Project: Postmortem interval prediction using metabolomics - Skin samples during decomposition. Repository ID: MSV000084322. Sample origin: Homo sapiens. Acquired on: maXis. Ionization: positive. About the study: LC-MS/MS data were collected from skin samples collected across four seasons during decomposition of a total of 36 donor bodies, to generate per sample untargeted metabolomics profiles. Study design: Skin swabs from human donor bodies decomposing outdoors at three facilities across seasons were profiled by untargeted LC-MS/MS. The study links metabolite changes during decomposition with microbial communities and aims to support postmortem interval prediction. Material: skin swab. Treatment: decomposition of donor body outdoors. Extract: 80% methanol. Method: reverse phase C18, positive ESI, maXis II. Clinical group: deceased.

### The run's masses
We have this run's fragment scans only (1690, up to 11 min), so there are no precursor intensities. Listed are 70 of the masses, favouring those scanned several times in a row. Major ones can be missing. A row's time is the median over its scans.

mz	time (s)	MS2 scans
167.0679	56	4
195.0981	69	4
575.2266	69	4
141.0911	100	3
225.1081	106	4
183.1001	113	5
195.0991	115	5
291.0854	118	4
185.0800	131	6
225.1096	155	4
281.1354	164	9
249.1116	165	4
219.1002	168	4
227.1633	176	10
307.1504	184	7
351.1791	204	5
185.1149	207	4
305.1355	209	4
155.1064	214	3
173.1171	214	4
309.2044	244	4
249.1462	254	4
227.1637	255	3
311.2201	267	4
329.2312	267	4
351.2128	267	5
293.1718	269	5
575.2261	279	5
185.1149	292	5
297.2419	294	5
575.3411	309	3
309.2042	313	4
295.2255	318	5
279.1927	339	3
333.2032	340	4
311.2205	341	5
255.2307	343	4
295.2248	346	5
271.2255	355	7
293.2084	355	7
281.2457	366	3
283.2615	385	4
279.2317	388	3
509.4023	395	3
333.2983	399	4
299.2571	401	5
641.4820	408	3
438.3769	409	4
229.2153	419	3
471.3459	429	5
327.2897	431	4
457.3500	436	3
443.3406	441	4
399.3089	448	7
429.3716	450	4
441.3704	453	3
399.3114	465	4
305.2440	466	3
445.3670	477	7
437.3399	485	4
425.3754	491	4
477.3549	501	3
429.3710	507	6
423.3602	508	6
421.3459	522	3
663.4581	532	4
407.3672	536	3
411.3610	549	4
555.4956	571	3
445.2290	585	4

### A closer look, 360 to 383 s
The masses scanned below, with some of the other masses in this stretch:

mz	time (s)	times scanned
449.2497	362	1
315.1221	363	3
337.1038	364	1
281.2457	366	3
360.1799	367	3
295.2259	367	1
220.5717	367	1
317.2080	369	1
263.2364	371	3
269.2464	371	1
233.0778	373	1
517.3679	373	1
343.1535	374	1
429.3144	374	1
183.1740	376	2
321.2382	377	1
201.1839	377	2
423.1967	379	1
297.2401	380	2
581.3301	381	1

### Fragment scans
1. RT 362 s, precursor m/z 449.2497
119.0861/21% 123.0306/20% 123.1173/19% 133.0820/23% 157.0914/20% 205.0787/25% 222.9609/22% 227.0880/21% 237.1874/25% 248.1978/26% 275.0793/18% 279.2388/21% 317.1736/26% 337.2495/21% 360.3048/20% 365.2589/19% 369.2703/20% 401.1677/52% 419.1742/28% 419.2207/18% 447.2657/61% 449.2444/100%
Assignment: By mass alone: 123.1173 C9H15+, 119.0861 C9H11+. No confident formula. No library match.

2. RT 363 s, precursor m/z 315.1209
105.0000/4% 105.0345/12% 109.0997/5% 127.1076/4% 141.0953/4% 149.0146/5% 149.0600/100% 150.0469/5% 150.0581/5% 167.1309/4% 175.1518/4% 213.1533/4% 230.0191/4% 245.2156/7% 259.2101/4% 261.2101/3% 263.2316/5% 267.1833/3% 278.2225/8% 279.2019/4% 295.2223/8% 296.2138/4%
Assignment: Best ion formula, uncertain: C18H19O5+. (p = 0.54).
Possible structures for C18H18O5 [M+H]+ (probability):
Diethylene glycol dibenzoate, O=C(OCCOCCOC(=O)c1ccccc1)c1ccccc1 0.40
other 0.60
Annotated peaks:
149.0600: C9H9O2+
109.0997: C8H13+
105.0345: C7H5O+

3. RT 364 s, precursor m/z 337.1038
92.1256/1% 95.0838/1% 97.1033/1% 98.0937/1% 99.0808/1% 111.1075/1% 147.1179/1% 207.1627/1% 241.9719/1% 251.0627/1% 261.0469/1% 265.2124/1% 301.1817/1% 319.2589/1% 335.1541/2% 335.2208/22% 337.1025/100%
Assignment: Best ion formula, uncertain: C18H18NaO5+. Another ion of the same compound would help confirm this.

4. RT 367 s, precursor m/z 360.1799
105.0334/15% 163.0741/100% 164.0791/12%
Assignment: [M+NH4]+ of C20H22O5; best candidate, uncertain: Di(propylene glycol) dibenzoate, CC(COCC(C)OC(=O)c1ccccc1)OC(=O)c1ccccc1. (p = 0.63). Class: Benzene and substituted derivatives.
Possible structures for C20H22O5 [M+NH4]+ (probability):
Di(propylene glycol) dibenzoate, CC(COCC(C)OC(=O)c1ccccc1)OC(=O)c1ccccc1 0.63
2-(2-benzoyloxypropoxy)propyl benzoate, CC(COC(=O)c1ccccc1)OCC(C)OC(=O)c1ccccc1 0.14
2-(1-benzoyloxypropan-2-yloxy)propyl benzoate, CC(COC(=O)c1ccccc1)OC(C)COC(=O)c1ccccc1 0.06
3-(3-benzoyloxypropoxy)propyl benzoate, O=C(OCCCOCCCOC(=O)c1ccccc1)c1ccccc1 0.04
other 0.13
Annotated peaks:
163.0741: C10H11O2+
105.0334: C7H5O+

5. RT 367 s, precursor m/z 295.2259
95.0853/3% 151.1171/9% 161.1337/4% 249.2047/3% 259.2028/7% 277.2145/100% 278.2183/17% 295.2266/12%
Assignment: Likely formula C18H30O3 ([M+H]+, ion C18H31O3+). (p = 0.81).
Annotated peaks:
295.2266: C18H31O3+ precursor
277.2145: C18H29O2+
161.1337: C12H17+

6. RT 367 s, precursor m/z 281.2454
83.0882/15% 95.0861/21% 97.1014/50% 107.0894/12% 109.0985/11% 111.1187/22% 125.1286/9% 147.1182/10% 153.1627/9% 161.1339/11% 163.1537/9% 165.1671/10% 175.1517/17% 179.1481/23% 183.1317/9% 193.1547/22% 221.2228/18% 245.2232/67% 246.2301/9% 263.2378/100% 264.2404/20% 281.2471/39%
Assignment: Composition C18H33O2+; not identified further.

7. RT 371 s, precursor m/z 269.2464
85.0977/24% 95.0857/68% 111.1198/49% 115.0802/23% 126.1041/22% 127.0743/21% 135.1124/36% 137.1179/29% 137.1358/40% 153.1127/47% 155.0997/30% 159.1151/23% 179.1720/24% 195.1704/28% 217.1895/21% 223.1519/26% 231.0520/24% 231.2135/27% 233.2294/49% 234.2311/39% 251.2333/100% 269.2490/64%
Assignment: Best ion formula, uncertain: C17H33O2+. Much of the strong signal is not assigned to this ion.

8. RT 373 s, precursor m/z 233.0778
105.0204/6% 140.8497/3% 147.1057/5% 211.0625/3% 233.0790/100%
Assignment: Best ion formula, uncertain: C11H14NaO4+. Another ion of the same compound would help confirm this.

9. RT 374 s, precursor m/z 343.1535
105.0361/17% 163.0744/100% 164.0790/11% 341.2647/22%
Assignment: Likely Di(propylene glycol) dibenzoate, CC(COCC(C)OC(=O)c1ccccc1)OC(=O)c1ccccc1 or a close isomer (C20H22O5, [M+H]+). A better scan would help confirm this. (p = 0.70).
Possible structures for C20H22O5 [M+H]+ (probability):
Di(propylene glycol) dibenzoate, CC(COCC(C)OC(=O)c1ccccc1)OC(=O)c1ccccc1 0.35
3-(3-benzoyloxypropoxy)propyl benzoate, O=C(OCCCOCCCOC(=O)c1ccccc1)c1ccccc1 0.04
2-(2-benzoyloxypropoxy)propyl benzoate, CC(COC(=O)c1ccccc1)OCC(C)OC(=O)c1ccccc1 0.03
other 0.58
Annotated peaks:
163.0744: C10H11O2+

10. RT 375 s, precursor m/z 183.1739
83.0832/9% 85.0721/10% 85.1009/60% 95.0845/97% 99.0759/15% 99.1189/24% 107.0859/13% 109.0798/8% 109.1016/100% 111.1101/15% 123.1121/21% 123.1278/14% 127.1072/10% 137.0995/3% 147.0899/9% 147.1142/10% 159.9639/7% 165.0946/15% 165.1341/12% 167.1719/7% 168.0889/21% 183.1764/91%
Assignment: Likely formula C12H22O ([M+H]+, ion C12H23O+). (p = 0.86).
Annotated peaks:
183.1764: C12H23O+ precursor
109.1016: C8H13+
95.0845: C7H11+
85.1009: C6H13+

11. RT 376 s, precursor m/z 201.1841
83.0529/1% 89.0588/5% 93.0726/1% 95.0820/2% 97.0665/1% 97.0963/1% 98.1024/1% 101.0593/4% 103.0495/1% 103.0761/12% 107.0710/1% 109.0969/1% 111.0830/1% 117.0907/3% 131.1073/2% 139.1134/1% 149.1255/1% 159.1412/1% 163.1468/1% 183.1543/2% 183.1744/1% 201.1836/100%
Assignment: Likely Dodecanoic acid, CCCCCCCCCCCC(=O)O or a close isomer (C12H24O2, [M+H]+). (p = 0.73). Class: Fatty Acyls.
Annotated peaks:
201.1836: C12H25O2+ precursor
183.1744: C12H23O+
139.1134: C9H15O+
131.1073: C7H15O2+
117.0907: C6H13O2+
103.0761: C5H11O2+
101.0593: C5H9O2+
97.0665: C6H9O+

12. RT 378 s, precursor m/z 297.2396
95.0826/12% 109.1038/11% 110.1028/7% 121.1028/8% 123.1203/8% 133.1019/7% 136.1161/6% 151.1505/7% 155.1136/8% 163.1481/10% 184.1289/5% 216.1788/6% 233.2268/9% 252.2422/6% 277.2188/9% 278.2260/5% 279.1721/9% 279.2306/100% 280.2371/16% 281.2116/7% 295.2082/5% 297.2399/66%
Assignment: Best ion formula, uncertain: C18H33O3+. (p = 0.59).
Annotated peaks:
297.2399: C18H33O3+ precursor
281.2116: C17H29O3+
279.2306: C18H31O2+
233.2268: C17H29+
163.1481: C12H19+
133.1019: C10H13+
121.1028: C9H13+

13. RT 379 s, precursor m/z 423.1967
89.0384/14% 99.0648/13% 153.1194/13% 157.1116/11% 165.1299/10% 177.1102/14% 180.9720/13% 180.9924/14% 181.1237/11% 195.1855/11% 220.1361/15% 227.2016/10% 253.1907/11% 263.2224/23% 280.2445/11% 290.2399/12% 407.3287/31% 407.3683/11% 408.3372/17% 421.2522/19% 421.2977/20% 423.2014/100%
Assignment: Best ion formula, uncertain: C20H32NaO8+. Another ion of the same compound would help confirm this.

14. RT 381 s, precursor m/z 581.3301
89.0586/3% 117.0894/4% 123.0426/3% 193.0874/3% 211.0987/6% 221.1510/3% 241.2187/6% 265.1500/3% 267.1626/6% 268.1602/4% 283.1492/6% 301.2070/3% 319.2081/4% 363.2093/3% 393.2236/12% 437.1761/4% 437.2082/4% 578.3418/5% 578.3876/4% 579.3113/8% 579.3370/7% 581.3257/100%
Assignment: Best ion formula, uncertain: C29H50NaO10+.
Annotated peaks:
581.3257: C29H50NaO10+ precursor
437.1761: C20H30NaO9+
319.2081: C23H27O+
241.2187: C15H29O2+
221.1510: C12H22NaO2+
211.0987: C11H15O4+
193.0874: C11H13O3+
117.0894: C6H13O2+
89.0586: C4H9O2+

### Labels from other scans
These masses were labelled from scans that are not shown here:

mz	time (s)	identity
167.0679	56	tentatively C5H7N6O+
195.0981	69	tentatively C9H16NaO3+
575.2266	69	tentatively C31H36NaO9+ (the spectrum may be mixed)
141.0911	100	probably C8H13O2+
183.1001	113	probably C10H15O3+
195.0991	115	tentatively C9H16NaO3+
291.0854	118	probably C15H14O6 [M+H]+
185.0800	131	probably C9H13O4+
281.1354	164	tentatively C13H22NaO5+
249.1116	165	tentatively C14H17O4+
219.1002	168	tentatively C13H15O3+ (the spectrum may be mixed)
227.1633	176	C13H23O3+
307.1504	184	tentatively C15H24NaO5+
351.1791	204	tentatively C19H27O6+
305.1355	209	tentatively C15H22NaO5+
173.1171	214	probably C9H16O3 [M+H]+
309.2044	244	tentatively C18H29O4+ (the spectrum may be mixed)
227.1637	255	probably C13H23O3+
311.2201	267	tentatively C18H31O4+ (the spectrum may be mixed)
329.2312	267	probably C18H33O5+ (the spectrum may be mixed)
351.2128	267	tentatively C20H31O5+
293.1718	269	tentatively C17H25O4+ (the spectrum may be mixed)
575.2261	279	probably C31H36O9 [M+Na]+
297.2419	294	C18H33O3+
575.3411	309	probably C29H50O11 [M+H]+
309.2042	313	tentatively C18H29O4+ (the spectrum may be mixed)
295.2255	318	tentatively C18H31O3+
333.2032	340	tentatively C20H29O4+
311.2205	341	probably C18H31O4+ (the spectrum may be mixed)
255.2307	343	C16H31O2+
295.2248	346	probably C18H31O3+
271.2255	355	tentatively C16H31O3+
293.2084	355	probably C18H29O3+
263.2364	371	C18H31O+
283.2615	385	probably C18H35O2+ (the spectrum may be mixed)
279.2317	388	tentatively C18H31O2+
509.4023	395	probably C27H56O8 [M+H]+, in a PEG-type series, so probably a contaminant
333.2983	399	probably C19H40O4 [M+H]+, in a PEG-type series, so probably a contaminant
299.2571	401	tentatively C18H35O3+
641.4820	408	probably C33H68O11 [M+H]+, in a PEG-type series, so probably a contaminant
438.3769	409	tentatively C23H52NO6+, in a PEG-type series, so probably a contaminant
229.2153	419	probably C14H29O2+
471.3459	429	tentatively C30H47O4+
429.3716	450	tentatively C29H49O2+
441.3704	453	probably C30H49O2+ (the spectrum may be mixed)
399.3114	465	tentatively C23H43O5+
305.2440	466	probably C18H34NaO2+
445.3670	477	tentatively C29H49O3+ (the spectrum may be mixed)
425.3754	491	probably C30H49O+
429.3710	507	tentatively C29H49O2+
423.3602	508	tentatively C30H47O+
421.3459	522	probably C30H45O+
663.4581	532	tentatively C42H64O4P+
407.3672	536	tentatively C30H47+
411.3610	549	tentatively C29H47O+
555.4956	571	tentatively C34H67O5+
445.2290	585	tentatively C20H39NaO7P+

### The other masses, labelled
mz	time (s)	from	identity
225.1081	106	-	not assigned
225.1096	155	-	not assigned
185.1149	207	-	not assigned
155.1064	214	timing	probably [M+H-H2O]+ of the molecule that gives 173.1171 (C9H16O3)
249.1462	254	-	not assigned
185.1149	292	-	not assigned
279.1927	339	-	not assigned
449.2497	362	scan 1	not assigned
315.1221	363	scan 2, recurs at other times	tentatively C18H19O5+ (perhaps background, or a peak's tail)
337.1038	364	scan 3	tentatively C18H18NaO5+
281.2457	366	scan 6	probably C18H33O2+
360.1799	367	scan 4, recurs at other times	tentatively Di(propylene glycol) dibenzoate, C20H22O5 [M+NH4]+, usually a lab contaminant (perhaps background, or a peak's tail)
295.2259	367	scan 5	probably C18H30O3 [M+H]+
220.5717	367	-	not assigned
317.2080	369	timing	probably [M+Na]+ of the molecule that gives 295.2259 (C18H30O3)
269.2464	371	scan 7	tentatively C17H33O2+ (the spectrum may be mixed)
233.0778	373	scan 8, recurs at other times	tentatively C11H14NaO4+ (perhaps background, or a peak's tail)
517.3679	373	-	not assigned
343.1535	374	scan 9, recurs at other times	likely Di(propylene glycol) dibenzoate or an isomer, C20H22O5 [M+H]+, usually a lab contaminant (perhaps background, or a peak's tail)
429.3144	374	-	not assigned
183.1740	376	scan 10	probably C12H22O [M+H]+
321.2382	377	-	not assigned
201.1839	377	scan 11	likely Dodecanoic acid or an isomer, C12H24O2 [M+H]+
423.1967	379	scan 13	tentatively C20H32NaO8+
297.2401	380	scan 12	tentatively C18H33O3+
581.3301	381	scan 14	tentatively C29H50NaO10+
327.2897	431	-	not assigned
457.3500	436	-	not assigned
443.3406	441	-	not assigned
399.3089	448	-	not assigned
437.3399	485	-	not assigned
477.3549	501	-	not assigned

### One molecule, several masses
- At 214 s, 2 masses probably come from one molecule, C9H16O3: 173.1171 [M+H]+ and 155.1064 [M+H-H2O]+.
- At 367 s, 2 masses probably come from one molecule, C18H30O3: 295.2259 [M+H]+ and 317.2080 [M+Na]+.